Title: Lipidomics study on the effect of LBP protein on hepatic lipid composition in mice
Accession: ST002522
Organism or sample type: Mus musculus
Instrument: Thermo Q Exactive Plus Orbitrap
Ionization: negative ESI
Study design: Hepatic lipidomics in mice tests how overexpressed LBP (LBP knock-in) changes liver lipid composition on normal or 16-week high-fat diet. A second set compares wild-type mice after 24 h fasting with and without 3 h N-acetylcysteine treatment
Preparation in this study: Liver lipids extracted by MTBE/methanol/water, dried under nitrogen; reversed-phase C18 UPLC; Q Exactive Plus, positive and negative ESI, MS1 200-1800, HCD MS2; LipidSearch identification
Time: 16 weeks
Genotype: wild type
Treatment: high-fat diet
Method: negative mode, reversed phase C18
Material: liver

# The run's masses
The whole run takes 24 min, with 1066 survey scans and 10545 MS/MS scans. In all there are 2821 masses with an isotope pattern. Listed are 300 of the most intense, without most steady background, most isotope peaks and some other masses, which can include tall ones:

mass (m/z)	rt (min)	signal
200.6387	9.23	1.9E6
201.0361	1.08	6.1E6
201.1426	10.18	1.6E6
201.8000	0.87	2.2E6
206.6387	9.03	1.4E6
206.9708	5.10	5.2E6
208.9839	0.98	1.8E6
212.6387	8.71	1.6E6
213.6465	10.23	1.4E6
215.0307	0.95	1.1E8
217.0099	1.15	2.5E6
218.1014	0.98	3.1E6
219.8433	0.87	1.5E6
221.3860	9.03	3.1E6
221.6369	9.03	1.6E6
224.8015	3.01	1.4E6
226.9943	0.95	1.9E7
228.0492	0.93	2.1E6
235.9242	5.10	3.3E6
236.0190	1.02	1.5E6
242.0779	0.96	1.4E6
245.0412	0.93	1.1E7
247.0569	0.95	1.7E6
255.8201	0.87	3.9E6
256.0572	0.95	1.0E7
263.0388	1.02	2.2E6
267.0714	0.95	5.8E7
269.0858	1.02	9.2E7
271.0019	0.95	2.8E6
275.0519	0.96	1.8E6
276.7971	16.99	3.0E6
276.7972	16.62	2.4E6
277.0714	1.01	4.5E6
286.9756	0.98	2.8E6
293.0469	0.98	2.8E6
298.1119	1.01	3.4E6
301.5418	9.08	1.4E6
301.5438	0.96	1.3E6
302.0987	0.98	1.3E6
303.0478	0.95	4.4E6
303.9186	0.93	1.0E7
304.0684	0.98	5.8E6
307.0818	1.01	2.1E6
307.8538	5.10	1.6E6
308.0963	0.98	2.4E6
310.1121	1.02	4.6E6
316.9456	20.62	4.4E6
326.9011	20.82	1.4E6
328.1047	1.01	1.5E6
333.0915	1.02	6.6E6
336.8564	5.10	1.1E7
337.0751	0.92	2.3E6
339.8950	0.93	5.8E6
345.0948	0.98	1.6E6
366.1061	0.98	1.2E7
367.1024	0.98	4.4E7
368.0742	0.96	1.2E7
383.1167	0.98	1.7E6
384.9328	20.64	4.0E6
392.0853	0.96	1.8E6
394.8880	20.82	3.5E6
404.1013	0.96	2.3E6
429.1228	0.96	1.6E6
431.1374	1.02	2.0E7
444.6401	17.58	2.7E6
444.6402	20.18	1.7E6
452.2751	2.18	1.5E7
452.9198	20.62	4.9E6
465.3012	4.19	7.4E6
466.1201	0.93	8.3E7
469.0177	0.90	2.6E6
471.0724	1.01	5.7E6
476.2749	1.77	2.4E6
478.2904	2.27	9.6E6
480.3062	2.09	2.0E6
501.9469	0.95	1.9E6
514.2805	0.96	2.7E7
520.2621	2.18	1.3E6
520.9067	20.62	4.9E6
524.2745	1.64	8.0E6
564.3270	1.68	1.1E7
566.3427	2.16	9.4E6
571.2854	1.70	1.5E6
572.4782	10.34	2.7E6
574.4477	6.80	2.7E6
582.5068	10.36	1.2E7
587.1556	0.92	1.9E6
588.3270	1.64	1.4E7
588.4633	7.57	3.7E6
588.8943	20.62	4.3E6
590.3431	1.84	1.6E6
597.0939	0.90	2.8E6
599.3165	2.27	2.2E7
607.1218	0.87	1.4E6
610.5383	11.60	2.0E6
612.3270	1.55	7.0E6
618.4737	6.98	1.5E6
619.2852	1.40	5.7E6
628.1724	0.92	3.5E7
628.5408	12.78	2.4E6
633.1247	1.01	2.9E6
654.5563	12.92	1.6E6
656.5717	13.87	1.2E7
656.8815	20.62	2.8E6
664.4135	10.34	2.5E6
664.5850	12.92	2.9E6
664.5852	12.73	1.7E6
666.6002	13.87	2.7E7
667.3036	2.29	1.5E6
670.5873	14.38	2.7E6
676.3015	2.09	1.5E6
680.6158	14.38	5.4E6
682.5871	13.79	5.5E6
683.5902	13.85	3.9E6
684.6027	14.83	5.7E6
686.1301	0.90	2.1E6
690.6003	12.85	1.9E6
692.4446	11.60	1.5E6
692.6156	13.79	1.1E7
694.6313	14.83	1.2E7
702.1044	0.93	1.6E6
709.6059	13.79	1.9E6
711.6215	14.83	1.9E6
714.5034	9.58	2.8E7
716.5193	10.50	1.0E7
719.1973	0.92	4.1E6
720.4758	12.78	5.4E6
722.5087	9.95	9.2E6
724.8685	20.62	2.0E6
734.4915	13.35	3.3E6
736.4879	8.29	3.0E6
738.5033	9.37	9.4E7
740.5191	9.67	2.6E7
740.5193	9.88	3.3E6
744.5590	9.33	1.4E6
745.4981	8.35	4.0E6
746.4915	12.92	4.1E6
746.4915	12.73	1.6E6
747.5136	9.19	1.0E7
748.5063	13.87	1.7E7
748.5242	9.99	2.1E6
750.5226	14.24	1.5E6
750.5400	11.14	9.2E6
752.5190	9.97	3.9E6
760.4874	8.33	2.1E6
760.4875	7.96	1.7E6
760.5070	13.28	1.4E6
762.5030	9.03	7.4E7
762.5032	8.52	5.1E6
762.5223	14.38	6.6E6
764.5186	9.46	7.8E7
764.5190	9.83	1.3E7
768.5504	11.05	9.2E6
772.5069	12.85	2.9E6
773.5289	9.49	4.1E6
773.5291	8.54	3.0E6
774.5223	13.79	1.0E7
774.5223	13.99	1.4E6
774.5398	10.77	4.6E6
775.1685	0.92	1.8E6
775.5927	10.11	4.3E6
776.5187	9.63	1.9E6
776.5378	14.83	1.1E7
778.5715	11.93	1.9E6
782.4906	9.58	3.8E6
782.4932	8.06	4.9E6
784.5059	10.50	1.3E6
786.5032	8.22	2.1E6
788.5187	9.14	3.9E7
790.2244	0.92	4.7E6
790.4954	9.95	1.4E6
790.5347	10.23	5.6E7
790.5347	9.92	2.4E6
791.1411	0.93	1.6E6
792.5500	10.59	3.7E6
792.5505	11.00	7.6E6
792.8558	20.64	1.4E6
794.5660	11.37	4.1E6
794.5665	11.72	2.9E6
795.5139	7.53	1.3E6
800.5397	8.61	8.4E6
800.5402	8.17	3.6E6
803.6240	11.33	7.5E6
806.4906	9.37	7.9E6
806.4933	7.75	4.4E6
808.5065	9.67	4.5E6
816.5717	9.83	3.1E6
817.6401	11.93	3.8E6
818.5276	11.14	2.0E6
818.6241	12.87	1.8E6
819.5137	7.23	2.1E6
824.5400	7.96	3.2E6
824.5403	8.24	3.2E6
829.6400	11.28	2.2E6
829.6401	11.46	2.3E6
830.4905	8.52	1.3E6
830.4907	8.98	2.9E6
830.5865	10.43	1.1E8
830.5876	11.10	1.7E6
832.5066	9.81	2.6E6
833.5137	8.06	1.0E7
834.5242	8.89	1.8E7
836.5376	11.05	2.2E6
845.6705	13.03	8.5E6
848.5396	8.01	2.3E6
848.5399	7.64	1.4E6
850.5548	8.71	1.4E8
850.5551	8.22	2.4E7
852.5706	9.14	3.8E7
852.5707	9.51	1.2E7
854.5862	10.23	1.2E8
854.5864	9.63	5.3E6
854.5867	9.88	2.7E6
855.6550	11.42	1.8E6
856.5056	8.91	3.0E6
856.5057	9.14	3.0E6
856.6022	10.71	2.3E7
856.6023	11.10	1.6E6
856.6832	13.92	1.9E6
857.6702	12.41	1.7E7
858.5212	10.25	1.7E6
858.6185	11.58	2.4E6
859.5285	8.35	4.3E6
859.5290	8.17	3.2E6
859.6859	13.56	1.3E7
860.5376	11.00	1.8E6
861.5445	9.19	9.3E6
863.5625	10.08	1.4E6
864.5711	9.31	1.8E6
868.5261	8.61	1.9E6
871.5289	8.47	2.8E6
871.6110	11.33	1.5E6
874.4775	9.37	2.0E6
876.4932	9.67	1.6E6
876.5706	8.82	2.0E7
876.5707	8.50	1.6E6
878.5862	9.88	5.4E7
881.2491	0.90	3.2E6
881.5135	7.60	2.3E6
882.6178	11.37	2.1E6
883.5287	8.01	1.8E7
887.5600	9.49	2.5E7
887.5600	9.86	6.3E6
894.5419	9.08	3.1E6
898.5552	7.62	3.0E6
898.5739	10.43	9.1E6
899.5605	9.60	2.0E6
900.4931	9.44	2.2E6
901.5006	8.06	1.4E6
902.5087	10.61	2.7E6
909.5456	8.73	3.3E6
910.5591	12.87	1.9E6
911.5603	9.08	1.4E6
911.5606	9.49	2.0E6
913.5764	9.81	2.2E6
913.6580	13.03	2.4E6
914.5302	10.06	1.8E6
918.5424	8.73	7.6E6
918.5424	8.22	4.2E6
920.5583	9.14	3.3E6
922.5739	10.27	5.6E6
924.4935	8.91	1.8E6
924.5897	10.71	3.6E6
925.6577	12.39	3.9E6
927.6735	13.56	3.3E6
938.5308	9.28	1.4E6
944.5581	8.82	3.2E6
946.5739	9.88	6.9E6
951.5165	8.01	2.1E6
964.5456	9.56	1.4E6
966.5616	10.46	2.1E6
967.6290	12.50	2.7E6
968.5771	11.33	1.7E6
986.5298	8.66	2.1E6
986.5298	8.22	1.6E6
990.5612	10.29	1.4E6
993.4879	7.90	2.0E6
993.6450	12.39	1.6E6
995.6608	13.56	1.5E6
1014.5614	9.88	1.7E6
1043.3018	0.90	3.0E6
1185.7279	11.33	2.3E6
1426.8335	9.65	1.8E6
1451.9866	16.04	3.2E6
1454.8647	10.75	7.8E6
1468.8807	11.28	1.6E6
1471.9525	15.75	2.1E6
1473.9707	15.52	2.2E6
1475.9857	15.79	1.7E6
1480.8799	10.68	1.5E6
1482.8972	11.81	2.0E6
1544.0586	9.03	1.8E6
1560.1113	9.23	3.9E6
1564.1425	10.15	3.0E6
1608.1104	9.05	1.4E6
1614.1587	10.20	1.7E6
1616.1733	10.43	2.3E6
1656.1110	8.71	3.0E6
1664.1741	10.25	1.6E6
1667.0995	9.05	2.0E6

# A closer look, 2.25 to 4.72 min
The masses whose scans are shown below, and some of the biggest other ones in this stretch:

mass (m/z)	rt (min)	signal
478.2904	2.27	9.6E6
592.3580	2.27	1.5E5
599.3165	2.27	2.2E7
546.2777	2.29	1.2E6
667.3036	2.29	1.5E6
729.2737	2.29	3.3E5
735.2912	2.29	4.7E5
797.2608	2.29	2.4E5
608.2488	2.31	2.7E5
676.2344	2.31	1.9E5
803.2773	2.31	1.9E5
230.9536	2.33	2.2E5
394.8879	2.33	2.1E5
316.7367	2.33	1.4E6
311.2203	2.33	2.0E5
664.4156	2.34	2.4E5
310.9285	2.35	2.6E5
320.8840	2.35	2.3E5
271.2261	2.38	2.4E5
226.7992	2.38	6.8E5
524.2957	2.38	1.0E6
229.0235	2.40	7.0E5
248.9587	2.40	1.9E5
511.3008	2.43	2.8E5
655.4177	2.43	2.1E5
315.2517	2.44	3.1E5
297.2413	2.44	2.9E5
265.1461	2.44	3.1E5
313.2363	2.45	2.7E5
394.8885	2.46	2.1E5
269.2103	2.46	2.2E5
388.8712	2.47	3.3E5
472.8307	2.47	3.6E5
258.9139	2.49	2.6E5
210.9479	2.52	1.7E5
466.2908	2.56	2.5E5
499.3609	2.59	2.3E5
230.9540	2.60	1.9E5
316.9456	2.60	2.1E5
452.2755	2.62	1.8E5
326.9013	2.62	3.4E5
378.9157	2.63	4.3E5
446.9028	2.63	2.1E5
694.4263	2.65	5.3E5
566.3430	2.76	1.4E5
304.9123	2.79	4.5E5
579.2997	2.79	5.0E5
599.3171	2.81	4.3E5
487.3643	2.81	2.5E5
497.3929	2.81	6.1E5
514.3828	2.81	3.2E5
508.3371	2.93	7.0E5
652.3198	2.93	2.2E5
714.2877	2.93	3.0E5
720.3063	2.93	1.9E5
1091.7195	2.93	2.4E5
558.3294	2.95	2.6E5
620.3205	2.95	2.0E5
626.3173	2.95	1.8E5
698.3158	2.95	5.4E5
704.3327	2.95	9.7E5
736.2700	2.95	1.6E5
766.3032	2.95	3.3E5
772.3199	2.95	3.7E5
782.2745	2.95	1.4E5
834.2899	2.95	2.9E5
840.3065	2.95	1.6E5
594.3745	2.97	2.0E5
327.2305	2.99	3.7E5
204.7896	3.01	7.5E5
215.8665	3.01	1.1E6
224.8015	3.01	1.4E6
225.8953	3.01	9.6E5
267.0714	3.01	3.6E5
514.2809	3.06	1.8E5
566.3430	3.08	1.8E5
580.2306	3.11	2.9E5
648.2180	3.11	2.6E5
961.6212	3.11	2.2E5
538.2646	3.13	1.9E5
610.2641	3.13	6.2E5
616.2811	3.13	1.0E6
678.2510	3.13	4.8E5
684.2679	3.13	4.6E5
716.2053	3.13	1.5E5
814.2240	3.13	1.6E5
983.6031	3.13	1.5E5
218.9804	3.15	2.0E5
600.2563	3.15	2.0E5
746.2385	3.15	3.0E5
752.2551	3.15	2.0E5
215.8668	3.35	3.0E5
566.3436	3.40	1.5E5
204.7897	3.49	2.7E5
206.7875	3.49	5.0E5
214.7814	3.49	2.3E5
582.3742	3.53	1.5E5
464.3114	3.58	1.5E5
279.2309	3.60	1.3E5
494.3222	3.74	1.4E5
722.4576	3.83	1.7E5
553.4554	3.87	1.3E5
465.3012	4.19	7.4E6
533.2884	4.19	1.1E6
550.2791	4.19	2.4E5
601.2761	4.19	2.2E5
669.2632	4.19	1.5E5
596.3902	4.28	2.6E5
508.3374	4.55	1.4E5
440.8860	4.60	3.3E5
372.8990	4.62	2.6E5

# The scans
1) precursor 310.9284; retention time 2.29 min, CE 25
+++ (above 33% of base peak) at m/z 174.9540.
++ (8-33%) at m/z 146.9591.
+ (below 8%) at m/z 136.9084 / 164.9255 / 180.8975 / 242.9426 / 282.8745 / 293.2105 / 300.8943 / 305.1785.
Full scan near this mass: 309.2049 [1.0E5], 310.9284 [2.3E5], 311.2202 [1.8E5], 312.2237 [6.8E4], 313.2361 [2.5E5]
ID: Reads as inorganic or metal-containing ion. Estimated probability 0.80.

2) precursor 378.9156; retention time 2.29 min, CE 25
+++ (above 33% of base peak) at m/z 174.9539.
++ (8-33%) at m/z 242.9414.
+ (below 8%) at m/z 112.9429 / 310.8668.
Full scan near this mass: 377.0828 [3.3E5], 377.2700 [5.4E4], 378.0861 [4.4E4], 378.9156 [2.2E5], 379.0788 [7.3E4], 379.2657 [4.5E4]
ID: Reads as inorganic or metal-containing ion. Estimated probability 0.80.

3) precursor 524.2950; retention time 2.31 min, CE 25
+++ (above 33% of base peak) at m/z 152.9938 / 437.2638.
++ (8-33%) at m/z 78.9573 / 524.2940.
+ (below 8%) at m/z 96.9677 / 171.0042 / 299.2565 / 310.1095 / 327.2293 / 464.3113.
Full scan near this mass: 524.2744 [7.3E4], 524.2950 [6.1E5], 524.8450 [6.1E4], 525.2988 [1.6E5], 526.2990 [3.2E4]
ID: LPS 18:0, C24H48NO9P, [M-H]- (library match). Branching and the place of the chain on the backbone are not determined.
Assigned peaks:
524.2940 precursor
171.0042 C3H8O6P-
152.9938 C3H6O5P-

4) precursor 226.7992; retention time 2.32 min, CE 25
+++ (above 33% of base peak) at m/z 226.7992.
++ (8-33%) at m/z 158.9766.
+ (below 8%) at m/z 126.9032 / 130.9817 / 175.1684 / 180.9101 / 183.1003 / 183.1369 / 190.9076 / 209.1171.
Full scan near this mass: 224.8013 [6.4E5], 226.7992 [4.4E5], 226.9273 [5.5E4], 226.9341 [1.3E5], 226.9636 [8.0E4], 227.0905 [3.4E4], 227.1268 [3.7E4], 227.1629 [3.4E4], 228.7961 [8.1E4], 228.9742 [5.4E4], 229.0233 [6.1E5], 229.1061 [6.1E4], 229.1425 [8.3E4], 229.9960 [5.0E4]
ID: Reads as inorganic or metal-containing ion. Estimated probability 0.80.

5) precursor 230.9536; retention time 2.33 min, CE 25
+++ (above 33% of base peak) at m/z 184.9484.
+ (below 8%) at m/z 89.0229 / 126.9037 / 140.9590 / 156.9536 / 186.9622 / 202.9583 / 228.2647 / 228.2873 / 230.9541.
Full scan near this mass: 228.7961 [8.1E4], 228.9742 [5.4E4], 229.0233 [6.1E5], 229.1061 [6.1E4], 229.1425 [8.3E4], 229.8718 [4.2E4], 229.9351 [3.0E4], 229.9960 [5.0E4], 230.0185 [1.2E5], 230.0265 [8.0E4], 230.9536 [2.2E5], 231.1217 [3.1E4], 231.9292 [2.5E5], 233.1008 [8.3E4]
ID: Reads as inorganic or metal-containing ion. Estimated probability 0.80.

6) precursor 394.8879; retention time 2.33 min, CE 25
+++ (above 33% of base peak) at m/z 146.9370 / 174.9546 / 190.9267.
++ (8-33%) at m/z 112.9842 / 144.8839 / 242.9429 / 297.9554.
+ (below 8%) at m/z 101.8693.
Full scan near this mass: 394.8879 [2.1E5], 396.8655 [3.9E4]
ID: Reads as inorganic or metal-containing ion. Estimated probability 0.80.

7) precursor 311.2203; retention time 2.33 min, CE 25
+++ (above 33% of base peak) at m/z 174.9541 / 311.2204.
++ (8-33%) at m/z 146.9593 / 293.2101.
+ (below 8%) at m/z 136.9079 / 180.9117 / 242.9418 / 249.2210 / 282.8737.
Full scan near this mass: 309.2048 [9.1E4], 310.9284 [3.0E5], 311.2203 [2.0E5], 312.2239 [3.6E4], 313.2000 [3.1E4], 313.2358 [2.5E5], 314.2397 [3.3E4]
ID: Best ion formula, uncertain: C18H31O4-. Much of the strong signal is not assigned to this ion. The spectrum may be mixed.

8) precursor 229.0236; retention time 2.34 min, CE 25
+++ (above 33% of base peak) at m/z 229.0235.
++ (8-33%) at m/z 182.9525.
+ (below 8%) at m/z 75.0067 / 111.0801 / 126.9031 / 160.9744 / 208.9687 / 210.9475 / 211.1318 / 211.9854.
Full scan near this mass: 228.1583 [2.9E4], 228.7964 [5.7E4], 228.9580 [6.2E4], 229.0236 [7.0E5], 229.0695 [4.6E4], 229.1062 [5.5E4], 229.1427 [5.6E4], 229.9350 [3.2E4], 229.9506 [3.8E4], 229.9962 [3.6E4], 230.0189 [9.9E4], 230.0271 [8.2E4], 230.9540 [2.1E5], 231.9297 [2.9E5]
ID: Reads as inorganic or metal-containing ion. Estimated probability 0.80.

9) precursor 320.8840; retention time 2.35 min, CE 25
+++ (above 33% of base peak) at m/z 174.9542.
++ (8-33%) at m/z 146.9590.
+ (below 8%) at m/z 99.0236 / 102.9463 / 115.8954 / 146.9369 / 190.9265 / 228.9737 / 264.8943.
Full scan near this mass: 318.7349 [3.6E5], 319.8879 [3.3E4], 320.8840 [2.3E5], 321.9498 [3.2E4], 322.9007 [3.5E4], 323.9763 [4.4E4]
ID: Reads as inorganic or metal-containing ion. Estimated probability 0.80.

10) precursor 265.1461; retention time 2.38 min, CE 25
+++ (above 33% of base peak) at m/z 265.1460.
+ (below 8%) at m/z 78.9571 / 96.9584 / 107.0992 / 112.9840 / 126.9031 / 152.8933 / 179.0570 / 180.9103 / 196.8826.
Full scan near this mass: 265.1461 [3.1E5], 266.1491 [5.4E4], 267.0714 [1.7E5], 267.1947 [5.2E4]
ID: Reads as inorganic or metal-containing ion. Estimated probability 0.80.

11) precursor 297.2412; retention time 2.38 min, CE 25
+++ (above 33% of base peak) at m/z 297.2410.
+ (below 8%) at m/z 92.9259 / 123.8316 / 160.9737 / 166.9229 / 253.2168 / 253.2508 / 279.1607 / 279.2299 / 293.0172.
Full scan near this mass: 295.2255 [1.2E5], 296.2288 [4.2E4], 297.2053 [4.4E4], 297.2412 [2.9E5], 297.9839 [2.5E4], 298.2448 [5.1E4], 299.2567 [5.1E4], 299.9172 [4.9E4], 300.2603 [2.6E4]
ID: Ion formula C18H33O3-; adduct and structure open.

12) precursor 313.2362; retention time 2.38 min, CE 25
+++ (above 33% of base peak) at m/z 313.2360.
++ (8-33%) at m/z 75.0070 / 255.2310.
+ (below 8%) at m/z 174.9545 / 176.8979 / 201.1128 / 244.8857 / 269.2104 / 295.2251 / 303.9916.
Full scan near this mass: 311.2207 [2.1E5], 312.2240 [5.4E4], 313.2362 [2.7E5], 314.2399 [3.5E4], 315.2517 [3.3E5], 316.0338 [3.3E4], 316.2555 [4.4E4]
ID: Best ion formula, uncertain: C18H33O4-.

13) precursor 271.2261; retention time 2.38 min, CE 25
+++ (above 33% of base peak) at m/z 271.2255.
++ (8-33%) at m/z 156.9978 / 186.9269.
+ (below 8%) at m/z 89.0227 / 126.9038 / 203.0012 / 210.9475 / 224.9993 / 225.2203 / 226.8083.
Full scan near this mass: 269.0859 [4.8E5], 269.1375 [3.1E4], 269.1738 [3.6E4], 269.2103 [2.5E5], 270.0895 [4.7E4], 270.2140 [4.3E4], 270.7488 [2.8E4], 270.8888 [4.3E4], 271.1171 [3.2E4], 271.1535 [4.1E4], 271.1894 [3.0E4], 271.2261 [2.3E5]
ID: Best ion formula, uncertain: C16H31O3-. A better scan would help confirm this.

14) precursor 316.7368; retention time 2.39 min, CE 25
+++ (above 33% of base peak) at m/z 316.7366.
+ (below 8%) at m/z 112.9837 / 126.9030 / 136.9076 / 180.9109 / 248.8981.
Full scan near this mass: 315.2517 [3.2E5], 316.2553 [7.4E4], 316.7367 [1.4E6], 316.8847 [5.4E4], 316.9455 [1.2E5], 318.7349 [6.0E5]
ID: Reads as inorganic or metal-containing ion. Estimated probability 0.80.

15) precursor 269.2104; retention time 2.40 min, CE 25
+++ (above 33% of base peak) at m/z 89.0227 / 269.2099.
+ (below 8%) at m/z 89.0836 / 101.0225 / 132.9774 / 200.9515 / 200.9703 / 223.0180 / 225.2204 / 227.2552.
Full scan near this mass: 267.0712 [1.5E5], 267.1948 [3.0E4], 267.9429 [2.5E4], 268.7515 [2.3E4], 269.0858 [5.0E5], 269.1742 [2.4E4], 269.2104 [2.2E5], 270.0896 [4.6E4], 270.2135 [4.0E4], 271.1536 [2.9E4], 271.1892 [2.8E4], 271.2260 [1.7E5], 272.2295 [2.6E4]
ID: Best ion formula, uncertain: C16H29O3-. A better scan would help confirm this. Much of the strong signal is not assigned to this ion. The spectrum may be mixed.

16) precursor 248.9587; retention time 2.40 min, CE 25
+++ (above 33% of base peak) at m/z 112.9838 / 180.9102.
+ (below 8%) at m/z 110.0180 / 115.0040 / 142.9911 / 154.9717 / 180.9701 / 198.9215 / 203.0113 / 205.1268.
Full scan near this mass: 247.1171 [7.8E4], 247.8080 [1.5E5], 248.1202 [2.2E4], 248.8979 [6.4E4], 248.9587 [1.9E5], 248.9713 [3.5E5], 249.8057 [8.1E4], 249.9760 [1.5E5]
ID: Reads as inorganic or metal-containing ion. Estimated probability 0.80. The spectrum may be mixed.

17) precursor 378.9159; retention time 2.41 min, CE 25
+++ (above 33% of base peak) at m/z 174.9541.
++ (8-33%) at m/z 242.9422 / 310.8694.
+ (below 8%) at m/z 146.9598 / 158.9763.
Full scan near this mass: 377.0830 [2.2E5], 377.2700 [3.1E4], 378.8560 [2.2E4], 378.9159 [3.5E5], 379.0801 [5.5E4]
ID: Reads as inorganic or metal-containing ion. Estimated probability 0.80.

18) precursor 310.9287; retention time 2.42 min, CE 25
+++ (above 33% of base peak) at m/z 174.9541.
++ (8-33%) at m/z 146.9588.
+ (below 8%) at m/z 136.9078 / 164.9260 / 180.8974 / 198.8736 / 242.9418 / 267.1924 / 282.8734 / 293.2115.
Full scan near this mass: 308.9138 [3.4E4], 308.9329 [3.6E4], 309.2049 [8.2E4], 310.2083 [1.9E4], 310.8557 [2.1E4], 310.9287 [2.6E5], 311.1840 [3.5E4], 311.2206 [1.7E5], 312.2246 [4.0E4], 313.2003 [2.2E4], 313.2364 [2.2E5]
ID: Reads as inorganic or metal-containing ion. Estimated probability 0.80.

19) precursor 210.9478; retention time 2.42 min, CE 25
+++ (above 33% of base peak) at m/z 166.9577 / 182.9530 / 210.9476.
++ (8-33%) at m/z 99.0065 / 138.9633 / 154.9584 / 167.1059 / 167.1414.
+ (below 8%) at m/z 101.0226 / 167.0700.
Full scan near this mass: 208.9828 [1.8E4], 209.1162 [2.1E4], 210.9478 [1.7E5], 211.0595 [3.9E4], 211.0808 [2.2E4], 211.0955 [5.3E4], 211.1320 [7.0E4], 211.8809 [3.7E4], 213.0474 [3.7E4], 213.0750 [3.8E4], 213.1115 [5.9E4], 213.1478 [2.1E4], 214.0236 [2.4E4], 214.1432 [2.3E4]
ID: Reads as inorganic or metal-containing ion. Estimated probability 0.80. The spectrum may be mixed.

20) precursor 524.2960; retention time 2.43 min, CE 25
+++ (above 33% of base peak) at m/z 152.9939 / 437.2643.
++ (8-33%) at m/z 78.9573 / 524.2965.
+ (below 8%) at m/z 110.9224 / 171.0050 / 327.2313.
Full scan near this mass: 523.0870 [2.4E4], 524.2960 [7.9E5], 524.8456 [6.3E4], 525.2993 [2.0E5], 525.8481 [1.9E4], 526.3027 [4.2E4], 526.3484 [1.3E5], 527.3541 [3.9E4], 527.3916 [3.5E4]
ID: Ion formula C24H47NO9P-; adduct and structure open. Estimated probability 1.00.
Assigned peaks:
524.2965 precursor
437.2643 C21H42O7P- (C3H5NO2 lost)
152.9939 C3H6O5P-

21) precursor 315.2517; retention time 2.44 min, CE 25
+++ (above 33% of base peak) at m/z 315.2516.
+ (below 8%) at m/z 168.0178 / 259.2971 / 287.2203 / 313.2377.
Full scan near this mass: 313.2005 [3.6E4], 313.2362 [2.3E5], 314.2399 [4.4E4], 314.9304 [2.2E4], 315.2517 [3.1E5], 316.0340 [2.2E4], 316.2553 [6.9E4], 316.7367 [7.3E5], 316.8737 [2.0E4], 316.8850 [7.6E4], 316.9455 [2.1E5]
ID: Best ion formula, uncertain: C18H35O4-.

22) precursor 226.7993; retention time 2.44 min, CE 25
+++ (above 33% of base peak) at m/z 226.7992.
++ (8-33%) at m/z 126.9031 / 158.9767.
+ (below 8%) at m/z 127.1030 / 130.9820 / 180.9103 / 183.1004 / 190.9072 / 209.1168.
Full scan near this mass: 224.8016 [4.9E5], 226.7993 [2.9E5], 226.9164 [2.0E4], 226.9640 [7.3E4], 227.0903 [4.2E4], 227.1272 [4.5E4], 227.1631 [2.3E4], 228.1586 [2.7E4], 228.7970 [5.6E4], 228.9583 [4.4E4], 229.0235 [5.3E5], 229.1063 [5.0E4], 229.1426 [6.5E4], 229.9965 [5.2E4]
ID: Reads as inorganic or metal-containing ion. Estimated probability 0.80.

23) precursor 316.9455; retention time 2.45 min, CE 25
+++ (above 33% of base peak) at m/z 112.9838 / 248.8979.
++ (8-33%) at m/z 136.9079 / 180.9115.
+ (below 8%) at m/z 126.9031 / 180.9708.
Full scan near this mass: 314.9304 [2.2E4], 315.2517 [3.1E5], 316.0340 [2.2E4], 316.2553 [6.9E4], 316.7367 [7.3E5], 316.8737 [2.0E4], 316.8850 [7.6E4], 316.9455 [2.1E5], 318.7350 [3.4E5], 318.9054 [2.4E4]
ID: Reads as inorganic or metal-containing ion. Estimated probability 0.80. The spectrum may be mixed.

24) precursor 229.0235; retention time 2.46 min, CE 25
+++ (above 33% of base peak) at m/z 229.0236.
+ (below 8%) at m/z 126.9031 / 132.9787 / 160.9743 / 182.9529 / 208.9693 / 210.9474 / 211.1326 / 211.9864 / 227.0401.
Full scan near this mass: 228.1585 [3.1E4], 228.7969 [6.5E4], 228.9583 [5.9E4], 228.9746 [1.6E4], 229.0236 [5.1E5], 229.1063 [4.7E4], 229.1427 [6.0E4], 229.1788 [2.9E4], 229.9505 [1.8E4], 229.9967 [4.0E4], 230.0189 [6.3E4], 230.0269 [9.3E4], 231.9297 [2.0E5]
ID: Reads as inorganic or metal-containing ion. Estimated probability 0.80.

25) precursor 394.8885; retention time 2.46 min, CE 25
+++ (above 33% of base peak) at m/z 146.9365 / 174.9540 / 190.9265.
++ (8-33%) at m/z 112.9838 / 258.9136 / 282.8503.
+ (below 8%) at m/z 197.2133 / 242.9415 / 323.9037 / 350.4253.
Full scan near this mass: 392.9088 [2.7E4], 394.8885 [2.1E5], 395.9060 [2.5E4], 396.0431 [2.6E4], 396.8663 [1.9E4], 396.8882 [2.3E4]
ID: Reads as inorganic or metal-containing ion. Estimated probability 0.80.

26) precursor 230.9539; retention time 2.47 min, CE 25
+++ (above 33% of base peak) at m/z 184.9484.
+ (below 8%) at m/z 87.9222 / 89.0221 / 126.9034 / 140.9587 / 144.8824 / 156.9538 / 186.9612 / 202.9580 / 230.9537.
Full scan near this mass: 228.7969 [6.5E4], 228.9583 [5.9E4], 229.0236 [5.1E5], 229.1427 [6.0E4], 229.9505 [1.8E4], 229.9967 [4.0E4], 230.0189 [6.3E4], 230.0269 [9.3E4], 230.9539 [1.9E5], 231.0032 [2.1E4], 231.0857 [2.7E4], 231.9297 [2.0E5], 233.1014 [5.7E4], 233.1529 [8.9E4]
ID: Reads as inorganic or metal-containing ion. Estimated probability 0.80.

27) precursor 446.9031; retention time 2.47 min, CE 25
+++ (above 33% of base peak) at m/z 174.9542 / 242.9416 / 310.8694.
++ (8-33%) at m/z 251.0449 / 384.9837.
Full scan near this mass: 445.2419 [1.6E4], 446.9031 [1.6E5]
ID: Reads as inorganic or metal-containing ion. Estimated probability 0.80.

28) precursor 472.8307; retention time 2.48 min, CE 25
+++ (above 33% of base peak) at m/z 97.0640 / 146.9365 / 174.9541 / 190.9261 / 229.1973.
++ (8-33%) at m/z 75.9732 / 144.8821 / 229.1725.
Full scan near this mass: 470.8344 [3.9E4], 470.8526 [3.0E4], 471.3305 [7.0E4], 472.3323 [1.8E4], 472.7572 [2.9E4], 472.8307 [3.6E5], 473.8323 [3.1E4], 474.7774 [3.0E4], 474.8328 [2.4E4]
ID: Reads as inorganic or metal-containing ion. Estimated probability 0.80.

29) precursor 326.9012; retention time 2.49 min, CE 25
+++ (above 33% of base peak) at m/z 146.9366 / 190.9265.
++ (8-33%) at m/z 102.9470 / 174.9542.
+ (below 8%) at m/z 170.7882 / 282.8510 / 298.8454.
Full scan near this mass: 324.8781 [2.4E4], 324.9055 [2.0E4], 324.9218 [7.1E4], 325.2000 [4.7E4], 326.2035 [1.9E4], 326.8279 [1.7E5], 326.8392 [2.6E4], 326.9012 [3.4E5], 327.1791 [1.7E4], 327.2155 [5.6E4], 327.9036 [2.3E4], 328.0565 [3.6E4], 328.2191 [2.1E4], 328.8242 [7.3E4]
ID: Reads as inorganic or metal-containing ion. Estimated probability 0.80.

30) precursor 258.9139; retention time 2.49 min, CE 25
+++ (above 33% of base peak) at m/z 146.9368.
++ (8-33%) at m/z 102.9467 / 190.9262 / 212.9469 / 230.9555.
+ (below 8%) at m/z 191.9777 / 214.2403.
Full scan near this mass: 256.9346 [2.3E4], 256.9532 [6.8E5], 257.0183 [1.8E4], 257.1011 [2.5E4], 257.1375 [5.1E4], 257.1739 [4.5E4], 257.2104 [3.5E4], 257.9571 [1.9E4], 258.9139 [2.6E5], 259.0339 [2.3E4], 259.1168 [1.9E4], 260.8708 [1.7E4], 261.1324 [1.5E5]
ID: Reads as inorganic or metal-containing ion. Estimated probability 0.80.

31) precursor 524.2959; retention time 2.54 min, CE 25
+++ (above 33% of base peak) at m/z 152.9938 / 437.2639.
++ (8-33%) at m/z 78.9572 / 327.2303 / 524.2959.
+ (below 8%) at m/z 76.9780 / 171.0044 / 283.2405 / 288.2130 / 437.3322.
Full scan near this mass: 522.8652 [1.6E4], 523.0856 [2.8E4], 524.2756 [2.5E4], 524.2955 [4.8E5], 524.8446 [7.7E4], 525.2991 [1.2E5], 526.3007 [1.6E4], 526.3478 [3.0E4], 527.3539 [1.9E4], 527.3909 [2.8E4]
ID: Ion formula C24H47NO9P-; adduct and structure open. Estimated probability 1.00. Likely class: Glycerophospholipids.
Assigned peaks:
524.2959 precursor
437.2639 C21H42O7P- (C3H5NO2 lost)
327.2303 C22H31O2-
152.9938 C3H6O5P-

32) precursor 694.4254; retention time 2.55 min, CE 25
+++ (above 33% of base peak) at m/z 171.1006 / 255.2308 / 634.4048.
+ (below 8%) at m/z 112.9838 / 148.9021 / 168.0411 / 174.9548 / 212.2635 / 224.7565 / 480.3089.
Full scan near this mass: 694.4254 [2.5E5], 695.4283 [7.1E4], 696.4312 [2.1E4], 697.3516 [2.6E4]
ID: Lipid PC 25:1;O (C33H64NO9P, [M+HCOO]-); chains and positions are not fixed. Estimated probability 0.98.
Assigned peaks:
634.4048 C32H61NO9P- (C2H4O2 lost)
255.2308 C16H31O2-
171.1006 C9H15O3-

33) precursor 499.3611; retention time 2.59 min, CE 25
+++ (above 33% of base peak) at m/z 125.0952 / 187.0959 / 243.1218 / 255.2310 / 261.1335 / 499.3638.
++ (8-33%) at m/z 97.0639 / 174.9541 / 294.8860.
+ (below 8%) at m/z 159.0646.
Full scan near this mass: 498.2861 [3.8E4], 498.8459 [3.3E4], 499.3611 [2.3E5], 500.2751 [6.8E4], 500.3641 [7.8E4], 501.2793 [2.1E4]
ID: Ion formula C28H51O7-; adduct and structure open. Estimated probability 1.00.
Assigned peaks:
499.3638 precursor
255.2310 C16H31O2-
243.1218 C12H19O5-
187.0959 C9H15O4-
159.0646 C7H11O4-

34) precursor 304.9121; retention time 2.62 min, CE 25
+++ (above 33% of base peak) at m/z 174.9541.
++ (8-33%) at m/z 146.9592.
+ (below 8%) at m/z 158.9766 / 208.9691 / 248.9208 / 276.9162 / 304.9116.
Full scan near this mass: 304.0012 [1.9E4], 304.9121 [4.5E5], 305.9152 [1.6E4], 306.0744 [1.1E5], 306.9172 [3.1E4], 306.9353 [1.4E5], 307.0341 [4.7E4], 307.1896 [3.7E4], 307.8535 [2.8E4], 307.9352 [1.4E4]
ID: Reads as inorganic or metal-containing ion. A better scan would help confirm this. Estimated probability 0.78.

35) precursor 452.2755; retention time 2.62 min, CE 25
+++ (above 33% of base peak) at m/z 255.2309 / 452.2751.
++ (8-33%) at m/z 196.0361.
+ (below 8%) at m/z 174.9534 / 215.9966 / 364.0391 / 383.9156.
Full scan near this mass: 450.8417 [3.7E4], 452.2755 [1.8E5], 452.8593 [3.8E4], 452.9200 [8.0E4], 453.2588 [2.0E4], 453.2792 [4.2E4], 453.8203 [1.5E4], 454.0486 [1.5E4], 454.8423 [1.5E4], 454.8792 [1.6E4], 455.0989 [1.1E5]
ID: Fragments are those of a lysophosphatidylethanolamine. Mass fits LPE 16:0, C21H44NO7P, as [M-H]-.
Assigned peaks:
452.2751 precursor
255.2309 C16H31O2-
196.0361 C5H11NO5P-

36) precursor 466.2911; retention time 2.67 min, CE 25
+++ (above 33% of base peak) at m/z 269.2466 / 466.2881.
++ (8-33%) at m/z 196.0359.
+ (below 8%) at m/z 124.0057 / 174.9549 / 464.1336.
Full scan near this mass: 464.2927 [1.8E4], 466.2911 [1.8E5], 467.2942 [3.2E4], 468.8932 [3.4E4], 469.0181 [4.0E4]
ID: [M-H]- of LPE 17:0, C22H46NO7P (rule-based lipid annotation).
Assigned peaks:
466.2881 precursor
269.2466 C17H33O2-
196.0359 C5H11NO5P-

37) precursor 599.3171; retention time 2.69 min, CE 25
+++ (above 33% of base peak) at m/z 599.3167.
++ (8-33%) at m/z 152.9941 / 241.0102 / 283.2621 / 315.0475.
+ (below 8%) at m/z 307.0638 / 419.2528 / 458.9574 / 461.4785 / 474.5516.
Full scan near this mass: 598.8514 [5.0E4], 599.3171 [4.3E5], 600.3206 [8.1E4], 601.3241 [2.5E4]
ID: LPI 18:0, C27H53O12P, [M-H]-; lysophosphatidylinositol by its class-specific fragments. The spectrum gives chain length, not branching or attachment site.
Assigned peaks:
599.3167 precursor
419.2528 C21H40O6P-
283.2621 C18H35O2-
241.0102 C6H10O8P-
152.9941 C3H6O5P-

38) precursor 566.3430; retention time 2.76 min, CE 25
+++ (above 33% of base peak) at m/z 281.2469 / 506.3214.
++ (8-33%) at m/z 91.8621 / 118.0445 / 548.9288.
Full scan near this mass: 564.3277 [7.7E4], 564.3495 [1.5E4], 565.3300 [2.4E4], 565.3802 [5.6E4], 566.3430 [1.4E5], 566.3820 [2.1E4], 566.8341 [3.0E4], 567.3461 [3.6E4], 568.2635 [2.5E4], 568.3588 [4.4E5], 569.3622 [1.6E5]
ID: [M+HCOO]- of LPC 18:1, C26H52NO7P (rule-based lipid annotation).
Assigned peaks:
506.3214 C25H49NO7P- (C2H4O2 lost)
281.2469 C18H33O2-

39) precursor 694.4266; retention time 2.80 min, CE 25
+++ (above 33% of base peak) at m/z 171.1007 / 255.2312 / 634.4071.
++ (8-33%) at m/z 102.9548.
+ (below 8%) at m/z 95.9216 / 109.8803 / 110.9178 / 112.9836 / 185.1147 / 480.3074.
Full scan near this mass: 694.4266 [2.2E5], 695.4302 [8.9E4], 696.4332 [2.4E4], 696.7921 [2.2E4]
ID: Lipid PC 25:1;O (C33H64NO9P, [M+HCOO]-); chains and positions are not fixed. Estimated probability 0.97.
Assigned peaks:
480.3074 C23H47NO7P-
255.2312 C16H31O2-
171.1007 C9H15O3-

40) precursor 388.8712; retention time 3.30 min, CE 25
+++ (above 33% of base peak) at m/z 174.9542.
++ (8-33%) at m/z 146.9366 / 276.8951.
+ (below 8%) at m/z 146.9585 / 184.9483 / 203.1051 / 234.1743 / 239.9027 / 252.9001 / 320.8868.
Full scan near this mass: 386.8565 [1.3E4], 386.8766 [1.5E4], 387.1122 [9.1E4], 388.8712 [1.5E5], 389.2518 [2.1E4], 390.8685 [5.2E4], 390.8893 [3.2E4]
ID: Reads as inorganic or metal-containing ion. Estimated probability 0.80.

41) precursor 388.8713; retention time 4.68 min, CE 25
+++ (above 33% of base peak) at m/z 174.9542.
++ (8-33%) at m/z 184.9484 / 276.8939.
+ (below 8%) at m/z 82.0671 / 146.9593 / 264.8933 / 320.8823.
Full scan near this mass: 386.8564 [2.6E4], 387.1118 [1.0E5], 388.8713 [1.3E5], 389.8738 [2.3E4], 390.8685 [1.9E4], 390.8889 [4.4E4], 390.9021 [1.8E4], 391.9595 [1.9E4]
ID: Reads as inorganic or metal-containing ion. Estimated probability 0.80.

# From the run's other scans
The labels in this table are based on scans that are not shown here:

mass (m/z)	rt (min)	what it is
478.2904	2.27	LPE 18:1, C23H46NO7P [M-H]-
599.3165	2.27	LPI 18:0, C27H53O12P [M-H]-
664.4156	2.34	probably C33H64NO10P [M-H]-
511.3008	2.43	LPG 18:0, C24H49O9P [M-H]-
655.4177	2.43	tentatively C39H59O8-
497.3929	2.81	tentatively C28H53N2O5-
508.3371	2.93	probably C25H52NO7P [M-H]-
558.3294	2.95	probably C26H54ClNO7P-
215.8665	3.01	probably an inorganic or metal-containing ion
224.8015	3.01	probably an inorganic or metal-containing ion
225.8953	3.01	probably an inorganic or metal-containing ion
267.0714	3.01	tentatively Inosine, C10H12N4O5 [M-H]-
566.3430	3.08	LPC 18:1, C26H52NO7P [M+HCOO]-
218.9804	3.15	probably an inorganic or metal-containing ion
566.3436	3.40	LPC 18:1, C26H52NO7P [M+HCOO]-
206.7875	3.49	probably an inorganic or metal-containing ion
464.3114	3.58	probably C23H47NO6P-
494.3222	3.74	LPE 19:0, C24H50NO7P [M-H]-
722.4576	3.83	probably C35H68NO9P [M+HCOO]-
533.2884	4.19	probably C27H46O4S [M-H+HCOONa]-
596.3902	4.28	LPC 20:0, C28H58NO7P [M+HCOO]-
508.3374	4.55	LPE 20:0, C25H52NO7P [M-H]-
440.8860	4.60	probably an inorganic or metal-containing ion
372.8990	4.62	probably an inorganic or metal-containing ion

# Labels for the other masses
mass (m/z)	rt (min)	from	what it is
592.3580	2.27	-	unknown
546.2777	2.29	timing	probably [M-H+HCOONa]- of the molecule that gives 478.2904 (LPE 18:1)
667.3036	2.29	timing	probably [M-H+HCOONa]- of the molecule that gives 599.3165 (LPI 18:0)
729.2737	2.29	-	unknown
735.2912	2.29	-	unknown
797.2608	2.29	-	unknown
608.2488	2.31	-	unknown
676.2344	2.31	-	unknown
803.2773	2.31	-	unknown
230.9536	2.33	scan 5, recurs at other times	probably an inorganic or metal-containing ion (perhaps background, or a peak's tail)
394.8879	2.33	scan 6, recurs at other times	probably an inorganic or metal-containing ion (perhaps background, or a peak's tail)
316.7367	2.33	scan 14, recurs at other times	probably an inorganic or metal-containing ion (perhaps background, or a peak's tail)
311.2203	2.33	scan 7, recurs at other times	tentatively C18H31O4- (the spectrum may be mixed) (perhaps background, or a peak's tail)
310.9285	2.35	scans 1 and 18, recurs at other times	probably an inorganic or metal-containing ion (perhaps background, or a peak's tail)
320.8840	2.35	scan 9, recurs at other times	probably an inorganic or metal-containing ion (perhaps background, or a peak's tail)
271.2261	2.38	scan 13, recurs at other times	tentatively C16H31O3- (perhaps background, or a peak's tail)
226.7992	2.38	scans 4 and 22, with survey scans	probably an isotope peak of 224.8015
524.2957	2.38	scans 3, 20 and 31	putatively LPS 18:0, C24H48NO9P [M-H]-
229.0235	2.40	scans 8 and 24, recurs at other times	probably an inorganic or metal-containing ion (perhaps background, or a peak's tail)
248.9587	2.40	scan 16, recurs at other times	probably an inorganic or metal-containing ion (perhaps background, or a peak's tail)
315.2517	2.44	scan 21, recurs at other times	tentatively C18H35O4- (perhaps background, or a peak's tail)
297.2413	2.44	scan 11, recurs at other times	probably C18H33O3- (perhaps background, or a peak's tail)
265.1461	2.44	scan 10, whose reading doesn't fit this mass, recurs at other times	unknown (perhaps background, or a peak's tail)
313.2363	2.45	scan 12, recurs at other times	tentatively C18H33O4- (perhaps background, or a peak's tail)
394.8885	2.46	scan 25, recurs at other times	probably an inorganic or metal-containing ion (perhaps background, or a peak's tail)
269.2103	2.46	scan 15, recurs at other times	tentatively C16H29O3- (the spectrum may be mixed) (perhaps background, or a peak's tail)
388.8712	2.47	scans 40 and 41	probably an inorganic or metal-containing ion
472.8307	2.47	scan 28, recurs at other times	probably an inorganic or metal-containing ion (perhaps background, or a peak's tail)
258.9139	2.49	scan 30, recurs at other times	probably an inorganic or metal-containing ion (perhaps background, or a peak's tail)
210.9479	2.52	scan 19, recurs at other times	probably an inorganic or metal-containing ion (perhaps background, or a peak's tail)
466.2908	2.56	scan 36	LPE 17:0, C22H46NO7P [M-H]-
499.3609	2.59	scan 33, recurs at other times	C28H51O7- (perhaps background, or a peak's tail)
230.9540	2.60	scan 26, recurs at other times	probably an inorganic or metal-containing ion (perhaps background, or a peak's tail)
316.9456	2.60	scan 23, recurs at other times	probably an inorganic or metal-containing ion (perhaps background, or a peak's tail)
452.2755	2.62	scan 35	LPE 16:0, C21H44NO7P [M-H]-
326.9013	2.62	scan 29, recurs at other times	probably an inorganic or metal-containing ion (perhaps background, or a peak's tail)
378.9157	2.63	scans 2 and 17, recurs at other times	probably an inorganic or metal-containing ion (perhaps background, or a peak's tail)
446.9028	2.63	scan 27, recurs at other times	probably an inorganic or metal-containing ion (perhaps background, or a peak's tail)
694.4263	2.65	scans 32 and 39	PC 25:1;O, C33H64NO9P [M+HCOO]-
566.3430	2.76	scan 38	LPC 18:1, C26H52NO7P [M+HCOO]-
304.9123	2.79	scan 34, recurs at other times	probably an inorganic or metal-containing ion (perhaps background, or a peak's tail)
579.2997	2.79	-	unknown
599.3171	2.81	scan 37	LPI 18:0, C27H53O12P [M-H]-
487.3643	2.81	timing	probably [M+Cl]- of the molecule that gives 497.3929 (tentatively C27H52N2O3)
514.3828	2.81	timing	probably [M+NO3]- of the molecule that gives 497.3929 (tentatively C27H52N2O3)
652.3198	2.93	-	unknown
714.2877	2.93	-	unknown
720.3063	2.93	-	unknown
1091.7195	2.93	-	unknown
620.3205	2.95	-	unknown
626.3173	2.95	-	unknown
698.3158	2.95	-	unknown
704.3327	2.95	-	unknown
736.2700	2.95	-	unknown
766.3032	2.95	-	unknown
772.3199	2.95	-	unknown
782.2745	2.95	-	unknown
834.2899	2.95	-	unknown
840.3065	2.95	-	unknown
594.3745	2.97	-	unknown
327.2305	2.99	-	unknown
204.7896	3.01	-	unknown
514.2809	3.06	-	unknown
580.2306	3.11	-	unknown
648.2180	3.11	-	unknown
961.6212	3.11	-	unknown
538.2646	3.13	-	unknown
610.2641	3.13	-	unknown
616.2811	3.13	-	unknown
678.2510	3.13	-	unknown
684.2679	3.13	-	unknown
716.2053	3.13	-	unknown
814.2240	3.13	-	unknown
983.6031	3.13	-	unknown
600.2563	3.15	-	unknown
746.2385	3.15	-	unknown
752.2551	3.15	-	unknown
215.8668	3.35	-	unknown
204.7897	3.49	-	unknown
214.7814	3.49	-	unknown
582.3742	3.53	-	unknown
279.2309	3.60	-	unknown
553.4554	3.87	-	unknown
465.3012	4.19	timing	probably [M-H]- of the molecule that gives 533.2884 (C27H46O4S)
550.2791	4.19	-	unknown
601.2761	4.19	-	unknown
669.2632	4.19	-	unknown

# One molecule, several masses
- At 2.27 min, 2 masses probably come from one molecule, LPI 18:0 (C27H53O12P): 599.3165 [M-H]- and 667.3036 [M-H+HCOONa]-.
- At 2.27 min, 2 masses probably come from one molecule, LPE 18:1 (C23H46NO7P): 478.2904 [M-H]- and 546.2777 [M-H+HCOONa]-.
- At 2.81 min, 3 masses probably come from one molecule, C27H52N2O3: 497.3929 [M+HCOO]-, 487.3643 [M+Cl]- and 514.3828 [M+NO3]-.
- At 4.19 min, 2 masses probably come from one molecule, C27H46O4S: 533.2884 [M-H+HCOONa]- and 465.3012 [M-H]-.